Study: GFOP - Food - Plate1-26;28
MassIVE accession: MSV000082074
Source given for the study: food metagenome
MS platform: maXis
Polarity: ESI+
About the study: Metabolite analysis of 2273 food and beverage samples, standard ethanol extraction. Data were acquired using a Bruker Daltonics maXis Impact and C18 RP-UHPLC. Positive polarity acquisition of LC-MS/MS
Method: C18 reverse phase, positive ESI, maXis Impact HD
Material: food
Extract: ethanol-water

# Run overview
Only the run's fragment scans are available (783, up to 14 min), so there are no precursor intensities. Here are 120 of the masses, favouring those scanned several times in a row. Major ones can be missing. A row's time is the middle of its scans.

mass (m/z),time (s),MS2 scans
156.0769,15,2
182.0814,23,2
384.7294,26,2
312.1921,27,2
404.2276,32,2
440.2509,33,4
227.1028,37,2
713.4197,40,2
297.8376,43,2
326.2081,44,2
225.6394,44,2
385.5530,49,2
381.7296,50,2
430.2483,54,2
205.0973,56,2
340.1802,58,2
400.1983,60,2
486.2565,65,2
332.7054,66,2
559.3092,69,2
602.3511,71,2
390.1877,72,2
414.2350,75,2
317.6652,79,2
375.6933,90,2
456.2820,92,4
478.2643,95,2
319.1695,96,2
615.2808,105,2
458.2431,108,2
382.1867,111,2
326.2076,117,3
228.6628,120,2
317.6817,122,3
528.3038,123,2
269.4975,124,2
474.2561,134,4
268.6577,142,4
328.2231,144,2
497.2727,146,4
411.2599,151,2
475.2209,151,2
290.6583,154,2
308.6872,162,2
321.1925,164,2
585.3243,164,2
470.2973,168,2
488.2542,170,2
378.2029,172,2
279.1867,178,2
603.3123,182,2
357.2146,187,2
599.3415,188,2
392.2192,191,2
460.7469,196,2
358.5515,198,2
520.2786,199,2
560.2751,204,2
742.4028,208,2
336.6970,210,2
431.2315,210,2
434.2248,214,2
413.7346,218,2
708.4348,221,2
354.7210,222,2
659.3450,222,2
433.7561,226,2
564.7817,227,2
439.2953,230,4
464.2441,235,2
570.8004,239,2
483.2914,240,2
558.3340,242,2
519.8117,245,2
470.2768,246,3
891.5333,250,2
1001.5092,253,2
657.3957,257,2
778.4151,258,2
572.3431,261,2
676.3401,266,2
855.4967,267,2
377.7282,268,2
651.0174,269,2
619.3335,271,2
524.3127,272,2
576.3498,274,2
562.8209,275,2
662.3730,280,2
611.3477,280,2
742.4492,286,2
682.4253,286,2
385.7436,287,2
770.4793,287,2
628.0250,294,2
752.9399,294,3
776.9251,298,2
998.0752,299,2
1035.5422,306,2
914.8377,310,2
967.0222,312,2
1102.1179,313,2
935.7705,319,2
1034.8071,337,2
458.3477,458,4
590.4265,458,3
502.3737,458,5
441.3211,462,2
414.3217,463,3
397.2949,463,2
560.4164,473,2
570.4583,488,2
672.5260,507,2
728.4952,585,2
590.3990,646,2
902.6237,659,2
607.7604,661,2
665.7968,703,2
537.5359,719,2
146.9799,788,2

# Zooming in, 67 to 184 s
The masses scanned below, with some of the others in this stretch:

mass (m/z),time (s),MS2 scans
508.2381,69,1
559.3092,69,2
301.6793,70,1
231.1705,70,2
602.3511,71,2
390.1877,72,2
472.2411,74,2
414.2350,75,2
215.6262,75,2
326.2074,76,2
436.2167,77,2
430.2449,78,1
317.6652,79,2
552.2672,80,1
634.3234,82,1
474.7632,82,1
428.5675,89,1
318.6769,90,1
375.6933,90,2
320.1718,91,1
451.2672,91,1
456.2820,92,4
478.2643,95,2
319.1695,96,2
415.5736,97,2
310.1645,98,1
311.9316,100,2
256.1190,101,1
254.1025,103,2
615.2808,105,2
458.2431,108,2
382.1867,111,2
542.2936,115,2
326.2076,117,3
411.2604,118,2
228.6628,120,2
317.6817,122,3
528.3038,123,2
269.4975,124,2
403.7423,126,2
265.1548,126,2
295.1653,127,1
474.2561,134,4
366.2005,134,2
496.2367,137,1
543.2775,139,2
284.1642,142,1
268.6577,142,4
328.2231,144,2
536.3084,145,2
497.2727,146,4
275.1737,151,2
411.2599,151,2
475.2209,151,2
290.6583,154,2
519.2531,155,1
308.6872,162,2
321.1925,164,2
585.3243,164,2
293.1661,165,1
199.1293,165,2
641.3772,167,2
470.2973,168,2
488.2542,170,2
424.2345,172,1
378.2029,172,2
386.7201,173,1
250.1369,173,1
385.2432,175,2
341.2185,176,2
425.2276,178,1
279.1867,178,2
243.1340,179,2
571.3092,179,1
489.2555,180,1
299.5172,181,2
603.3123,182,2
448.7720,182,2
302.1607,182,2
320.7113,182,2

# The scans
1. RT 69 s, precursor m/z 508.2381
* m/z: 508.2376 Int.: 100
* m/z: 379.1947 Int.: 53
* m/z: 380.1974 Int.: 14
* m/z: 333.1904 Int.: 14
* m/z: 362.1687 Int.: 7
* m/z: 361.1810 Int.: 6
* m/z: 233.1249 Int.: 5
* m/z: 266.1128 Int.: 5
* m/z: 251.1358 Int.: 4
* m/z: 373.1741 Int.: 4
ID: Ion C21H35N5NaO8+, likely [M+Na]+ of C21H35N5O8; structure open. (p = 0.90). Likely class: Polypeptides. Another ion of the same compound would help confirm this.
Peak formulas, by exact mass:
  508.2376 C21H35N5NaO8+ precursor
  379.1947 C16H28N4NaO5+
  362.1687 C16H25N3NaO5+
  266.1128 C12H16N3O4+

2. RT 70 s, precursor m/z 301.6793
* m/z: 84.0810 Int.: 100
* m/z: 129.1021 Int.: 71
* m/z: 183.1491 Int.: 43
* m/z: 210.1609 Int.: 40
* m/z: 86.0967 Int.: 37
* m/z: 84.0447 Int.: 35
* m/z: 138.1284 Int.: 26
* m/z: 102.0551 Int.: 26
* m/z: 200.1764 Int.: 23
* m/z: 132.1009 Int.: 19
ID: Low-mass fragments fit 86.0967 C5H12N+, 84.0810 C5H10N+, 84.0447 C4H6NO+. Commonly read as 86.0967 (leucine or isoleucine immonium), 84.0810 (lysine or pipecolate immonium), 84.0447 (glutamate or glutamine fragment), though other structures fit.

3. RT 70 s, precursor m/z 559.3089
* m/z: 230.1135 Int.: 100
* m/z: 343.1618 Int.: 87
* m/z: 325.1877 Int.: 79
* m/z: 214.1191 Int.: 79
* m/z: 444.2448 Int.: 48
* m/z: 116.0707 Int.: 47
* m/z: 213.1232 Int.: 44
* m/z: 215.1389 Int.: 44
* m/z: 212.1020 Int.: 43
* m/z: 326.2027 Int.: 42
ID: Tentative composition C24H43N6O9+. Another ion of the same compound would help confirm this. (p = 0.69).
Peak formulas, by exact mass:
  444.2448 C19H34N5O7+
  343.1618 C14H23N4O6+
  326.2027 C11H28N5O6+
  325.1877 C15H25N4O4+
  230.1135 C9H16N3O4+
  215.1389 C10H19N2O3+
  214.1191 C9H16N3O3+
  213.1232 C10H17N2O3+
  212.1020 C9H14N3O3+
  116.0707 C5H10NO2+

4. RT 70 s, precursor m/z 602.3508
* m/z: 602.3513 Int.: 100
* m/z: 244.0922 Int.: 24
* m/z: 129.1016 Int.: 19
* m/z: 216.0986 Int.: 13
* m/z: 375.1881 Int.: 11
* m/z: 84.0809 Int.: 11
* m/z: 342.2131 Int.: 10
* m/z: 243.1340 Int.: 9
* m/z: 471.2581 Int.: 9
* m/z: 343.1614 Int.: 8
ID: Ion C26H48N7O9+, likely [M+H]+ of C26H47N7O9; structure open. (p = 0.99). Likely class: Carboxylic acids and derivatives.
Possible structures for C26H47N7O9 [M+H]+ (probability):
  CC(C)CC(NC(=O)C(CCC(=O)O)NC(=O)C(CC(N)=O)NC(=O)C(NC(=O)C(N)CCCCN)C(C)C)C(=O)O (in silico) 0.09
  CCC(C)C(NC(=O)C(CCC(=O)O)NC(=O)C(CC(N)=O)NC(=O)C(NC(=O)C(N)CCCCN)C(C)C)C(=O)O (in silico) 0.04
  none of these 0.87
Peak formulas, by exact mass:
  602.3513 C26H48N7O9+ precursor
  375.1881 C15H27N4O7+
  343.1614 C14H23N4O6+
  244.0922 C9H14N3O5+
  129.1016 C6H13N2O+
  84.0809 C5H10N+

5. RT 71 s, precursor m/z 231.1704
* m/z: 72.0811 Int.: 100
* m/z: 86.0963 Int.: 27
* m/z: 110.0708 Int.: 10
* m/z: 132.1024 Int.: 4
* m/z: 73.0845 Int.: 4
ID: Ion C11H23N2O3+, likely [M+H]+ of C11H22N2O3; structure open. (p = 0.93).
Peak formulas, by exact mass:
  132.1024 C6H14NO2+ (C5H9NO lost)
  86.0963 C5H12N+
  72.0811 C4H10N+

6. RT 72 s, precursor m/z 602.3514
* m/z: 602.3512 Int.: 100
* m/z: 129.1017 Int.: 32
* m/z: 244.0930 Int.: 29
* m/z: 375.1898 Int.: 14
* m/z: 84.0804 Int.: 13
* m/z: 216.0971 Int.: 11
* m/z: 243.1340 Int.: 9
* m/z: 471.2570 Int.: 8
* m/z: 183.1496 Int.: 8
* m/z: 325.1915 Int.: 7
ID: Ion C26H48N7O9+, likely [M+H]+ of C26H47N7O9; structure open. (p = 0.98). Likely class: Carboxylic acids and derivatives.
Possible structures for C26H47N7O9 [M+H]+ (probability):
  CC(C)CC(NC(=O)C(CCC(=O)O)NC(=O)C(CC(N)=O)NC(=O)C(NC(=O)C(N)CCCCN)C(C)C)C(=O)O (in silico) 0.09
  CCC(C)C(NC(=O)C(CCC(=O)O)NC(=O)C(CC(N)=O)NC(=O)C(NC(=O)C(N)CCCCN)C(C)C)C(=O)O (in silico) 0.04
  none of these 0.87
Peak formulas, by exact mass:
  602.3512 C26H48N7O9+ precursor
  375.1898 C17H29NO8+•
  325.1915 C20H25N2O2+
  216.0971 C8H14N3O4+
  183.1496 C10H19N2O+
  129.1017 C6H13N2O+
  84.0804 C5H10N+

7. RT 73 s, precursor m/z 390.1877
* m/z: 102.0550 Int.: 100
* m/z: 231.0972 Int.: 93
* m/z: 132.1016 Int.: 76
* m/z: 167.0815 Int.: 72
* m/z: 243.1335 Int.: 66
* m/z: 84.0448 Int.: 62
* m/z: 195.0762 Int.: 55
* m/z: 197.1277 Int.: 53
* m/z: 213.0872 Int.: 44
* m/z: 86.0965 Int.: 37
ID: [M+H]+ of C16H27N3O8; a weak lead is Glu-Glu-Ile, CCC(C)C(NC(=O)C(CCC(=O)O)NC(=O)C(N)CCC(=O)O)C(=O)O or something close to it. (p = 0.52).
Peak formulas, by exact mass:
  243.1335 C11H19N2O4+
  231.0972 C9H15N2O5+
  213.0872 C9H13N2O4+
  197.1277 C10H17N2O2+
  195.0762 C9H11N2O3+
  167.0815 C8H11N2O2+
  132.1016 C6H14NO2+
  102.0550 C4H8NO2+
  86.0965 C5H12N+
  84.0448 C4H6NO+

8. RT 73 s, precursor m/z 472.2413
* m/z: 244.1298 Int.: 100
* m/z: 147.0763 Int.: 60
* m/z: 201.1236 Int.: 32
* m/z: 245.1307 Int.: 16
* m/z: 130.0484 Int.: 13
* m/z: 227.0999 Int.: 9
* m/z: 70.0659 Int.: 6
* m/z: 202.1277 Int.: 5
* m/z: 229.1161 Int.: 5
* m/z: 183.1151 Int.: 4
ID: Ion formula C20H34N5O8+; adduct and structure open. (p = 0.99). Likely class: Polypeptides.
Peak formulas, by exact mass:
  244.1298 C10H18N3O4+
  201.1236 C9H17N2O3+
  147.0763 C5H11N2O3+
  70.0659 C4H8N+

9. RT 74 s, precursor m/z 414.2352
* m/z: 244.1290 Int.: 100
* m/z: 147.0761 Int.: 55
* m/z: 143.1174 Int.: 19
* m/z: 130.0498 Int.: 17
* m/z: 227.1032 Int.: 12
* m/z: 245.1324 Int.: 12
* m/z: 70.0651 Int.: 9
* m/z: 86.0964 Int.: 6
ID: Ion C18H32N5O6+, likely [M+H]+ of C18H31N5O6; structure open. (p = 0.98). Likely class: Polypeptides.
Possible structures for C18H31N5O6 [M+H]+ (probability):
  CC(C)CC(NC(=O)CN)C(=O)N1CCCC1C(=O)NC(CCC(N)=O)C(=O)O (in silico) 0.06
  CCC(C)C(NC(=O)CN)C(=O)N1CCCC1C(=O)NC(CCC(N)=O)C(=O)O (in silico) 0.05
  none of these 0.89
Peak formulas, by exact mass:
  244.1290 C10H18N3O4+
  227.1032 C10H15N2O4+
  147.0761 C5H11N2O3+
  143.1174 C7H15N2O+
  130.0498 C5H8NO3+
  86.0964 C5H12N+
  70.0651 C4H8N+

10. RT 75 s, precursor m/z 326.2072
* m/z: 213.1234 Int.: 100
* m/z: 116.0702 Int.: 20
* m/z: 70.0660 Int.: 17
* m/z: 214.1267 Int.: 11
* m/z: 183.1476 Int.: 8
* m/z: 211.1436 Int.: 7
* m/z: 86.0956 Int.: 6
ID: [M+H]+ of C16H27N3O4; a weak lead is Ile-Pro-Pro, CCC(C)C(N)C(=O)N1CCCC1C(=O)N1CCCC1C(=O)O or something close to it. (p = 0.52). Likely class: Polypeptides.
Possible structures for C16H27N3O4 [M+H]+ (probability):
  Ile-Pro-Pro, CCC(C)C(N)C(=O)N1CCCC1C(=O)N1CCCC1C(=O)O 0.34
  Leu-Pro-Pro, CC(C)CC(N)C(=O)N1CCCC1C(=O)N1CCCC1C(=O)O 0.30
  none of these 0.36
Peak formulas, by exact mass:
  213.1234 C10H17N2O3+
  211.1436 C11H19N2O2+
  116.0702 C5H10NO2+
  86.0956 C5H12N+
  70.0660 C4H8N+

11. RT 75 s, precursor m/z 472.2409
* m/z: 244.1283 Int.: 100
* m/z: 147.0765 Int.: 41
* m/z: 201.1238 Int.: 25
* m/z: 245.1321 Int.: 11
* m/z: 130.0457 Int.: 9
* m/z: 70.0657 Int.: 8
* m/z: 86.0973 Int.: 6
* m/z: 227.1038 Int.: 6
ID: Ion C20H34N5O8+, likely [M+H]+ of C20H33N5O8; structure open. (p = 0.98). Likely class: Polypeptides.
Peak formulas, by exact mass:
  244.1283 C10H18N3O4+
  201.1238 C9H17N2O3+
  147.0765 C5H11N2O3+
  86.0973 C5H12N+
  70.0657 C4H8N+

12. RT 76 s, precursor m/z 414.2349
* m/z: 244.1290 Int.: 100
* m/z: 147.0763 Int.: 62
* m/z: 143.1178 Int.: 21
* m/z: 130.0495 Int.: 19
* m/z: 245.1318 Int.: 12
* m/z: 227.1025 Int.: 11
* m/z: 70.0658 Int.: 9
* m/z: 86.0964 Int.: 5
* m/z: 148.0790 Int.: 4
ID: Ion C18H32N5O6+, likely [M+H]+ of C18H31N5O6; structure open. (p = 0.98).
Possible structures for C18H31N5O6 [M+H]+ (probability):
  CC(C)CC(NC(=O)CN)C(=O)N1CCCC1C(=O)NC(CCC(N)=O)C(=O)O (in silico) 0.06
  CCC(C)C(NC(=O)CN)C(=O)N1CCCC1C(=O)NC(CCC(N)=O)C(=O)O (in silico) 0.05
  none of these 0.89
Peak formulas, by exact mass:
  244.1290 C10H18N3O4+
  227.1025 C10H15N2O4+
  147.0763 C5H11N2O3+
  143.1178 C7H15N2O+
  130.0495 C5H8NO3+
  86.0964 C5H12N+
  70.0658 C4H8N+

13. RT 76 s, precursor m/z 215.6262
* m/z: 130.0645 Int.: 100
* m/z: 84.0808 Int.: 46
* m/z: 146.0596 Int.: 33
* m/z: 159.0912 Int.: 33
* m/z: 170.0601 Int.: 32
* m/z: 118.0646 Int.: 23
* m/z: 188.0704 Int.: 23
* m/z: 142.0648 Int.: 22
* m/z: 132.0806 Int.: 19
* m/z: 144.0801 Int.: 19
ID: No confident match or formula.

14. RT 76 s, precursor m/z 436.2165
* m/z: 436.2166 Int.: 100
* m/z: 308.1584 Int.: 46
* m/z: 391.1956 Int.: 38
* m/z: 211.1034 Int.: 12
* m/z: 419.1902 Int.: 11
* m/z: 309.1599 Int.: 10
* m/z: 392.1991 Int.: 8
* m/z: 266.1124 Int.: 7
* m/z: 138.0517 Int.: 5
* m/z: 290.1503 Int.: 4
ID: Comes out with scan 9, and the two masses fit one molecule, C18H31N5O6, as [M+H]+ there and [M+Na]+ here. The ion is then C18H31N5NaO6+.
Possible structures for C18H31N5O6 [M+Na]+ (probability):
  CC(C)CC(N)C(=O)NCC(=O)N1CCCC1C(=O)NC(CCC(N)=O)C(=O)O (in silico) 0.07
  CCC(C)C(N)C(=O)NCC(=O)N1CCCC1C(=O)NC(CCC(N)=O)C(=O)O (in silico) 0.03
  none of these 0.90
Peak formulas, by exact mass:
  436.2166 C18H31N5NaO6+ precursor
  419.1902 C18H28N4NaO6+ (NH3 lost)
  391.1956 C17H28N4NaO5+ (CH3NO lost)
  308.1584 C13H23N3NaO4+
  290.1503 C15H20N3O3+
  211.1034 C5H15N4O5+

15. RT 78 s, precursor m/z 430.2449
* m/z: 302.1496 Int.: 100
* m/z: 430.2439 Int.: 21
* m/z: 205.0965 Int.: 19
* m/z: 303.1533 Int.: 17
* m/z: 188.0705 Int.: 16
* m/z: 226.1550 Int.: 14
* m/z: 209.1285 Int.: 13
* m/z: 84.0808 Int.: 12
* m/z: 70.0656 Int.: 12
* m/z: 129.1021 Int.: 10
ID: [M+H]+ of C22H31N5O4; probably NCCCCC(N)C(=O)N1CCCC1C(=O)NC(Cc1c[nH]c2ccccc12)C(=O)O or a near isomer. (p = 0.72). Likely class: Carboxylic acids and derivatives.
Peak formulas, by exact mass:
  430.2439 C22H32N5O4+ precursor
  302.1496 C16H20N3O3+
  226.1550 C11H20N3O2+
  209.1285 C11H17N2O2+
  205.0965 C11H13N2O2+
  188.0705 C11H10NO2+
  129.1021 C6H13N2O+
  84.0808 C5H10N+
  70.0656 C4H8N+

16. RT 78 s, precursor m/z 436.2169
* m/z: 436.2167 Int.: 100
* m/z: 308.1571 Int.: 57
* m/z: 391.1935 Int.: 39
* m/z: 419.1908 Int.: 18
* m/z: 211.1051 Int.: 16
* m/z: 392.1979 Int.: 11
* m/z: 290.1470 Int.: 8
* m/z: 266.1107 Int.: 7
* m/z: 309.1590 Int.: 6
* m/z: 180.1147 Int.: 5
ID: Comes out with scan 9, and the two masses fit one molecule, C18H31N5O6, as [M+H]+ there and [M+Na]+ here. The ion is then C18H31N5NaO6+.
Possible structures for C18H31N5O6 [M+Na]+ (probability):
  CC(C)CC(N)C(=O)NCC(=O)N1CCCC1C(=O)NC(CCC(N)=O)C(=O)O (in silico) 0.07
  CCC(C)C(N)C(=O)NCC(=O)N1CCCC1C(=O)NC(CCC(N)=O)C(=O)O (in silico) 0.03
  none of these 0.90
Peak formulas, by exact mass:
  436.2167 C18H31N5NaO6+ precursor
  419.1908 C18H28N4NaO6+ (NH3 lost)
  391.1935 C17H28N4NaO5+ (CH3NO lost)
  290.1470 C13H21N3NaO3+
  266.1107 C10H17N3NaO4+
  211.1051 C8H16N2NaO3+

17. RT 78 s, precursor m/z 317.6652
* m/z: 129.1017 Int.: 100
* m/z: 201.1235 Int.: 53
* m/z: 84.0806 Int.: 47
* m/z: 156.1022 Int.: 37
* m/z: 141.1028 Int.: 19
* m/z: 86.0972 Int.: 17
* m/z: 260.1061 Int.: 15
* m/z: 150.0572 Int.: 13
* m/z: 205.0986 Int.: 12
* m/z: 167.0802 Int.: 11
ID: Low-mass fragments fit 84.0806 C5H10N+. Commonly read as 84.0806 (lysine or pipecolate immonium), though other structures fit.

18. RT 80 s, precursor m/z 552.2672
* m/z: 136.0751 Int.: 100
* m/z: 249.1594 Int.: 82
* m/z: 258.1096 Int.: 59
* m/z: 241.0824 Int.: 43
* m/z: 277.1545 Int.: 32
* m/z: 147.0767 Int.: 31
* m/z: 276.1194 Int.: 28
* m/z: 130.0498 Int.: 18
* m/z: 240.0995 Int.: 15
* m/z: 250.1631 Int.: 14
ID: Ion C25H38N5O9+, likely [M+H]+ of C25H37N5O9; structure open. (p = 0.99). Likely class: Polypeptides.
Possible structures for C25H37N5O9 [M+H]+ (probability):
  CC(C)CC(NC(=O)C(N)Cc1ccc(O)cc1)C(=O)NC(CCC(=O)O)C(=O)NC(CCC(N)=O)C(=O)O (in silico) 0.07
  CCC(C)C(NC(=O)C(N)Cc1ccc(O)cc1)C(=O)NC(CCC(=O)O)C(=O)NC(CCC(N)=O)C(=O)O (in silico) 0.03
  none of these 0.90
Peak formulas, by exact mass:
  277.1545 C15H21N2O3+
  276.1194 C10H18N3O6+
  258.1096 C12H18O6+•
  249.1594 C14H21N2O2+
  241.0824 C10H13N2O5+
  147.0767 C5H11N2O3+
  136.0751 C8H10NO+
  130.0498 C5H8NO3+

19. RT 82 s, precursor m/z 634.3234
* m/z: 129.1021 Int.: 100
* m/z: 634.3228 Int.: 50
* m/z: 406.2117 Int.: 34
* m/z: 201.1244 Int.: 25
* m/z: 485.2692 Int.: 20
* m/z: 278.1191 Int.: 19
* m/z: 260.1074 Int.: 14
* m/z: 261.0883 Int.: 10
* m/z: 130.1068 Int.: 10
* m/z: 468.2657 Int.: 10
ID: Ion C26H48N7O9S+, likely [M+H]+ of C26H47N7O9S; structure open. (p = 0.92). Likely class: Polypeptides.
Peak formulas, by exact mass:
  634.3228 C26H48N7O9S+ precursor
  468.2657 C18H38N5O9+
  261.0883 C14H9N6+
  129.1021 C6H13N2O+

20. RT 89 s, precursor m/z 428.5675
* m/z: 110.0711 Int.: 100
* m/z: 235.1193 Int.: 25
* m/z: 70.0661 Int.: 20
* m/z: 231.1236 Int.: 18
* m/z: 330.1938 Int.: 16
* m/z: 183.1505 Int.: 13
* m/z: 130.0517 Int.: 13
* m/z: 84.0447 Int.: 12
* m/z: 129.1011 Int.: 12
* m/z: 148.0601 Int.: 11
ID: Low-mass fragments fit 110.0711 C5H8N3+, 84.0447 C4H6NO+. Commonly read as 110.0711 (histidine immonium), though other structures fit.

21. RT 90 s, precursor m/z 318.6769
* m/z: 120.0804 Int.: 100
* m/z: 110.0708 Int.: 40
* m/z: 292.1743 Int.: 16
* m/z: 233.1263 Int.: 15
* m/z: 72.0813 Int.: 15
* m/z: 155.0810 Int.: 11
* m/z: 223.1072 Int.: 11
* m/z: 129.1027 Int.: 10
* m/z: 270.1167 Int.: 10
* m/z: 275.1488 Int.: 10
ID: Low-mass fragments fit 110.0708 C5H8N3+, 72.0813 C4H10N+. Commonly read as 110.0708 (histidine immonium), though other structures fit.

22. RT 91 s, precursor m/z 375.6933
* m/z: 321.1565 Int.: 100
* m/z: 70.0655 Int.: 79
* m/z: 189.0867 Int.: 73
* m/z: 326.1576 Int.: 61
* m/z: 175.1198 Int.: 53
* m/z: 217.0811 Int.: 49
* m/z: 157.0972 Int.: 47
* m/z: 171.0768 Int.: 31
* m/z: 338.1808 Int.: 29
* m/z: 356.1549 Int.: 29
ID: Low-mass fragments fit 157.0972 C7H13N2O2+, 70.0655 C4H8N+. Commonly read as 70.0655 (proline immonium), though other structures fit.

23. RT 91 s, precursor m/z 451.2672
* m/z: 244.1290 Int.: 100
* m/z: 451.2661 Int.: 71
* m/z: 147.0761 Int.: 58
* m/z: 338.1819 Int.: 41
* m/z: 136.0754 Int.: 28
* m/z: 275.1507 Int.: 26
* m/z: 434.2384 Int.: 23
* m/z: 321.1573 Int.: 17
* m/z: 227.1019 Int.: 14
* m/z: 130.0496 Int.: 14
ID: Ion C21H35N6O5+, likely [M+H]+ of C21H34N6O5; structure open. (p = 0.96). Likely class: Polypeptides.
Peak formulas, by exact mass:
  451.2661 C21H35N6O5+ precursor
  434.2384 C21H32N5O5+ (NH3 lost)
  338.1819 C15H24N5O4+
  275.1507 C14H19N4O2+
  244.1290 C10H18N3O4+
  227.1019 C10H15N2O4+
  147.0761 C5H11N2O3+
  136.0754 C8H10NO+
  130.0496 C5H8NO3+

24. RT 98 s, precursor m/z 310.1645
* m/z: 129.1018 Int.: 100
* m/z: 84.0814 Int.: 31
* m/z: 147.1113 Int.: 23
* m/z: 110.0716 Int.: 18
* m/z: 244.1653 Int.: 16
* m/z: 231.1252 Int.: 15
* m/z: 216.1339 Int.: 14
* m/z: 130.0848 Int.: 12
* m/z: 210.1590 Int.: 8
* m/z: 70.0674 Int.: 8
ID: Low-mass fragments fit 129.1018 C6H13N2O+, 84.0814 C5H10N+. Commonly read as 84.0814 (lysine or pipecolate immonium), though other structures fit.

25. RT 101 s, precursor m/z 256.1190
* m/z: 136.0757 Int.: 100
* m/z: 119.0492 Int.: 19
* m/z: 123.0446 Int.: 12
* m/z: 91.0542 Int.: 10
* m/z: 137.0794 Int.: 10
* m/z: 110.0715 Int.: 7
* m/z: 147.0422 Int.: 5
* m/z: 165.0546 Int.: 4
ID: Low-mass fragments fit 136.0757 C8H10NO+, 123.0446 C7H7O2+, 91.0542 C7H7+. Commonly read as 136.0757 (tyrosine immonium), though other structures fit. Formula candidates: C12H18NO5+, score 0.22.

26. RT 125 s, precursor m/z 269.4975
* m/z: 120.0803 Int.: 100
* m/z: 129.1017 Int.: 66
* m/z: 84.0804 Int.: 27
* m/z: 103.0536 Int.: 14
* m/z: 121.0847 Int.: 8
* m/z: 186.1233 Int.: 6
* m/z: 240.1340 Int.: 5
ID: No confident match or formula.

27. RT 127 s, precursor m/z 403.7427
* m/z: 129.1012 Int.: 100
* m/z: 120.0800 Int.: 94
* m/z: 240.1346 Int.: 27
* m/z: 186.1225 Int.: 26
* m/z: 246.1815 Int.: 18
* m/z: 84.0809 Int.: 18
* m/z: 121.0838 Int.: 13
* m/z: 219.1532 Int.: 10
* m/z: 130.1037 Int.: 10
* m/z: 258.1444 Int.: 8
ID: Low-mass fragments fit 120.0800 C8H10N+, 84.0809 C5H10N+. Commonly read as 120.0800 (phenylalanine immonium), 84.0809 (lysine or pipecolate immonium), though other structures fit.

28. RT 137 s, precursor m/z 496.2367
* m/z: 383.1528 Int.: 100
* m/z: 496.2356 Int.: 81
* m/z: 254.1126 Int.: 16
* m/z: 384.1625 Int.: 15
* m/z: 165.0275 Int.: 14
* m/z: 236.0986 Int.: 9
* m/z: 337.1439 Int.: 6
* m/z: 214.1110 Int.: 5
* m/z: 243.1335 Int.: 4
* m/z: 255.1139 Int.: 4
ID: Ion C20H35N5NaO8+, likely [M+Na]+ of C20H35N5O8; structure open. Another ion of the same compound would help confirm this. (p = 0.88).
Peak formulas, by exact mass:
  496.2356 C20H35N5NaO8+ precursor
  383.1528 C14H24N4NaO7+
  254.1126 C11H16N3O4+
  243.1335 C11H19N2O4+
  236.0986 C6H14N5O5+
  165.0275 C5H6N2NaO3+

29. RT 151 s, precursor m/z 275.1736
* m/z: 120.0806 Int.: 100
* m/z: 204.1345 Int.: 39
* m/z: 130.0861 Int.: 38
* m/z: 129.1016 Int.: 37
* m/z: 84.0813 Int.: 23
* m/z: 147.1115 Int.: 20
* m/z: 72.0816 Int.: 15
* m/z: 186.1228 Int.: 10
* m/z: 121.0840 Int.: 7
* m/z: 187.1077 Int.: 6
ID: Low-mass fragments fit 130.0861 C6H12NO2+, 120.0806 C8H10N+, 84.0813 C5H10N+. Commonly read as 120.0806 (phenylalanine immonium), 84.0813 (lysine or pipecolate immonium), though other structures fit.

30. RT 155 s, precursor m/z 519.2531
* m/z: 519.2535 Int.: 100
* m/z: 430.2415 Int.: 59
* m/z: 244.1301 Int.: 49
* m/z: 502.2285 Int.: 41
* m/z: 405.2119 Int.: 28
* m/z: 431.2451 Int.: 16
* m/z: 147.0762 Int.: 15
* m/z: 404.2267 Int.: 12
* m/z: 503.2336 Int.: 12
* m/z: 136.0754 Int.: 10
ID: Ion C22H36N6NaO7+, likely [M+Na]+ of C22H36N6O7; structure open. (p = 0.89). Likely class: Polypeptides.
Possible structures for C22H36N6O7 [M+Na]+ (probability):
  CCC(C)C(NC(=O)C1CCCN1C(=O)CN)C(=O)N1CCCC1C(=O)NC(CC(N)=O)C(=O)O 0.08
  CC(C)CC(NC(=O)C1CCCN1C(=O)CN)C(=O)N1CCCC1C(=O)NC(CC(N)=O)C(=O)O (in silico) 0.03
  none of these 0.89
Peak formulas, by exact mass:
  519.2535 C22H36N6NaO7+ precursor
  502.2285 C22H33N5NaO7+ (NH3 lost)
  430.2415 C20H33N5NaO4+ (C2H3NO3 lost)
  404.2267 C18H31N5NaO4+
  244.1301 C13H19NNaO2+
  147.0762 C5H11N2O3+
  136.0754 C8H10NO+

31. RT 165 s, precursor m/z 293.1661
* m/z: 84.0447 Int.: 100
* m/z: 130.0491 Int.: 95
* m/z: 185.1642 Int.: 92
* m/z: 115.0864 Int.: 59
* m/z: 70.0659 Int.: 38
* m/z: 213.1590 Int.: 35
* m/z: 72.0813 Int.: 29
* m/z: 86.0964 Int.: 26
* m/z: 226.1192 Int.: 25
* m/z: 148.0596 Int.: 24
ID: Low-mass fragments fit 115.0864 C5H11N2O+, 86.0964 C5H12N+, 84.0447 C4H6NO+, 72.0813 C4H10N+. Commonly read as 86.0964 (leucine or isoleucine immonium), 84.0447 (glutamate or glutamine fragment), though other structures fit.

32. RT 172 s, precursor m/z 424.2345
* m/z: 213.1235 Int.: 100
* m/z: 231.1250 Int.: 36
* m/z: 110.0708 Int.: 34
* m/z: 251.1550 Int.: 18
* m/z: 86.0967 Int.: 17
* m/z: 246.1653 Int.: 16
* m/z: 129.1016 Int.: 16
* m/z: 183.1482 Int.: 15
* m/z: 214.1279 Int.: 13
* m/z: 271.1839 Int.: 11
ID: Low-mass fragments fit 110.0708 C5H8N3+, 86.0967 C5H12N+. Commonly read as 110.0708 (histidine immonium), 86.0967 (leucine or isoleucine immonium), though other structures fit. Formula candidates: C23H30N5O3+, score 0.17.

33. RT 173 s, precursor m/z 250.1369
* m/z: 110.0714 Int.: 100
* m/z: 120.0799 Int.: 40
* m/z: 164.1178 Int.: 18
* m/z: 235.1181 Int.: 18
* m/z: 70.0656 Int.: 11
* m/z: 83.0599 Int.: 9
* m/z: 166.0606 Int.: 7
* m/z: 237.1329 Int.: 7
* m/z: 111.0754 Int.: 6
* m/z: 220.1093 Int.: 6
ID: Low-mass fragments fit 164.1178 C9H14N3+, 110.0714 C5H8N3+, 83.0599 C4H7N2+, 70.0656 C4H8N+. Commonly read as 110.0714 (histidine immonium), though other structures fit.

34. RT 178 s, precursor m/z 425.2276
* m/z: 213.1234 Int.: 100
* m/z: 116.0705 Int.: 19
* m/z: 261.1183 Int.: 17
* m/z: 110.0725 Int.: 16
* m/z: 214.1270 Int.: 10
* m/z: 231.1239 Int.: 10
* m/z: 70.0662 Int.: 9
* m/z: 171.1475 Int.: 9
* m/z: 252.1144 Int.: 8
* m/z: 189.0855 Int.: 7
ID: Low-mass fragments fit 116.0705 C5H10NO2+.

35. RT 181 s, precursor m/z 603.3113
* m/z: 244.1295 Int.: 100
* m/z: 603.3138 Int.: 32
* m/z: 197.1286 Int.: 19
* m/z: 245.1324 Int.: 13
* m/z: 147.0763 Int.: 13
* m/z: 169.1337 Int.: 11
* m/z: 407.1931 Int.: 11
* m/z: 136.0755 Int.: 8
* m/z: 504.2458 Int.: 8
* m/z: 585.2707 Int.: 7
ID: [M+H]+ of C29H42N6O8; probably CC(C)C(N)C(=O)N1CCCC1C(=O)NC(Cc1ccc(O)cc1)C(=O)N1CCCC1C(=O)NC(CCC(N)=O)C(=O)O or a near isomer. (p = 0.77). Likely class: Polypeptides.
Peak formulas, by exact mass:
  603.3138 C29H43N6O8+ precursor
  504.2458 C24H34N5O7+ (C5H9NO lost)
  407.1931 C19H27N4O6+
  244.1295 C10H18N3O4+
  197.1286 C10H17N2O2+
  169.1337 C9H17N2O+
  147.0763 C5H11N2O3+
  136.0755 C8H10NO+

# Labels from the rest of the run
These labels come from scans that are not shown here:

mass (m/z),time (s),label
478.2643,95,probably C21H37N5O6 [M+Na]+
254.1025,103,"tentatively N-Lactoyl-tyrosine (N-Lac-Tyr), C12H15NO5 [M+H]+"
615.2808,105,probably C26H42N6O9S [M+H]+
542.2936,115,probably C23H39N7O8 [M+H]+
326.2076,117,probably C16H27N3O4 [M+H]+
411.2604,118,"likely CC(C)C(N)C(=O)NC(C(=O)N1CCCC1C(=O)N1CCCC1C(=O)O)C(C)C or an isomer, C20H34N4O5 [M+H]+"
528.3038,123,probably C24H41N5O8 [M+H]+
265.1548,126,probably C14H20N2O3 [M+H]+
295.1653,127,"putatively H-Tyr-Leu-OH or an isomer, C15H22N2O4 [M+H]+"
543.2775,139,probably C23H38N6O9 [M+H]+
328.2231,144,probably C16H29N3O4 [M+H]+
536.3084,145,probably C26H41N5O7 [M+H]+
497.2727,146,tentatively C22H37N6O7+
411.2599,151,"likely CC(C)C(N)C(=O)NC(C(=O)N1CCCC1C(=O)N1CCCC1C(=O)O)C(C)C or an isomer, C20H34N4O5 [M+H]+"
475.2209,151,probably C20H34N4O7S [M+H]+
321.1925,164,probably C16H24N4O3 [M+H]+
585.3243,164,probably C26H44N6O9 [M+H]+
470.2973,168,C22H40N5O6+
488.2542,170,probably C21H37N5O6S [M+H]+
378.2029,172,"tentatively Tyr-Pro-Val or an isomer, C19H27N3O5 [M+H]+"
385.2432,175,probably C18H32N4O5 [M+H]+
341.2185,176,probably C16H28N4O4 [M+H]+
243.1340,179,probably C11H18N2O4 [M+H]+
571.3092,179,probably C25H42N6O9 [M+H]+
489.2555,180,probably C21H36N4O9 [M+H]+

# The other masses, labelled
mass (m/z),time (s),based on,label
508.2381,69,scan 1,probably C21H35N5O8 [M+Na]+
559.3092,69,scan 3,tentatively C24H43N6O9+
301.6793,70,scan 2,unknown
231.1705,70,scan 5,probably C11H22N2O3 [M+H]+
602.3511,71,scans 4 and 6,probably C26H47N7O9 [M+H]+
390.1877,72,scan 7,"tentatively Glu-Glu-Ile or an isomer, C16H27N3O8 [M+H]+"
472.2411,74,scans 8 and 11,probably C20H33N5O8 [M+H]+
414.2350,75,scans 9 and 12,probably C18H31N5O6 [M+H]+
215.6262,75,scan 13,unknown
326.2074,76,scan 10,"tentatively Ile-Pro-Pro or an isomer, C16H27N3O4 [M+H]+"
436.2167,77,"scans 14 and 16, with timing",probably [M+Na]+ of the molecule that gives 414.2350 (C18H31N5O6)
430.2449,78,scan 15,"likely NCCCCC(N)C(=O)N1CCCC1C(=O)NC(Cc1c[nH]c2ccccc12)C(=O)O or an isomer, C22H31N5O4 [M+H]+"
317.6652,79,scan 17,unknown
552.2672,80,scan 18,probably C25H37N5O9 [M+H]+
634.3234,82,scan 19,probably C26H47N7O9S [M+H]+
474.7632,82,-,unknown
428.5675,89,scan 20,unknown
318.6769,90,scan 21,unknown
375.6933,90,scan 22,unknown
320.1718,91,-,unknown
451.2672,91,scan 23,probably C21H34N6O5 [M+H]+
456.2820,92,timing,probably [M+H]+ of the molecule that gives 478.2643 (C21H37N5O6)
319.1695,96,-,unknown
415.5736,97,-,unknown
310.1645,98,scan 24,unknown
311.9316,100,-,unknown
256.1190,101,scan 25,unknown
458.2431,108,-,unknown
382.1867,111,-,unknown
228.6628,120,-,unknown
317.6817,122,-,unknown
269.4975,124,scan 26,unknown
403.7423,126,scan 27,unknown
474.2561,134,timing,probably [M+H]+ of the molecule that gives 496.2367 (C20H35N5O8)
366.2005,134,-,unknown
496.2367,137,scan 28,probably C20H35N5O8 [M+Na]+
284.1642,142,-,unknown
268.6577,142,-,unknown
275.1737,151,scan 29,unknown
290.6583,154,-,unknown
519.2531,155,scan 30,probably C22H36N6O7 [M+Na]+
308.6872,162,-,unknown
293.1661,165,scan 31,unknown
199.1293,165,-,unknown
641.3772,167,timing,probably [2M+H]+ of the molecule that gives 321.1925 (C16H24N4O3)
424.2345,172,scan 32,unknown
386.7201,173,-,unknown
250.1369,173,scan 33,unknown
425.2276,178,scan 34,unknown
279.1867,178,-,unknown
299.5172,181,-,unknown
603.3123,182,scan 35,"likely CC(C)C(N)C(=O)N1CCCC1C(=O)NC(Cc1ccc(O)cc1)C(=O)N1CCCC1C(=O)NC(CCC(N)=O)C(=O)O or an isomer, C29H42N6O8 [M+H]+"
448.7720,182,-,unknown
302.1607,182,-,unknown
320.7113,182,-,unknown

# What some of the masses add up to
- At 75 s, 2 masses probably come from one molecule, C18H31N5O6: 414.2350 [M+H]+ and 436.2167 [M+Na]+.
- At 95 s, 2 masses probably come from one molecule, C21H37N5O6: 478.2643 [M+Na]+ and 456.2820 [M+H]+.
- At 137 s, 2 masses probably come from one molecule, C20H35N5O8: 496.2367 [M+Na]+ and 474.2561 [M+H]+.
- At 164 s, 2 masses probably come from one molecule, C16H24N4O3: 321.1925 [M+H]+ and 641.3772 [2M+H]+.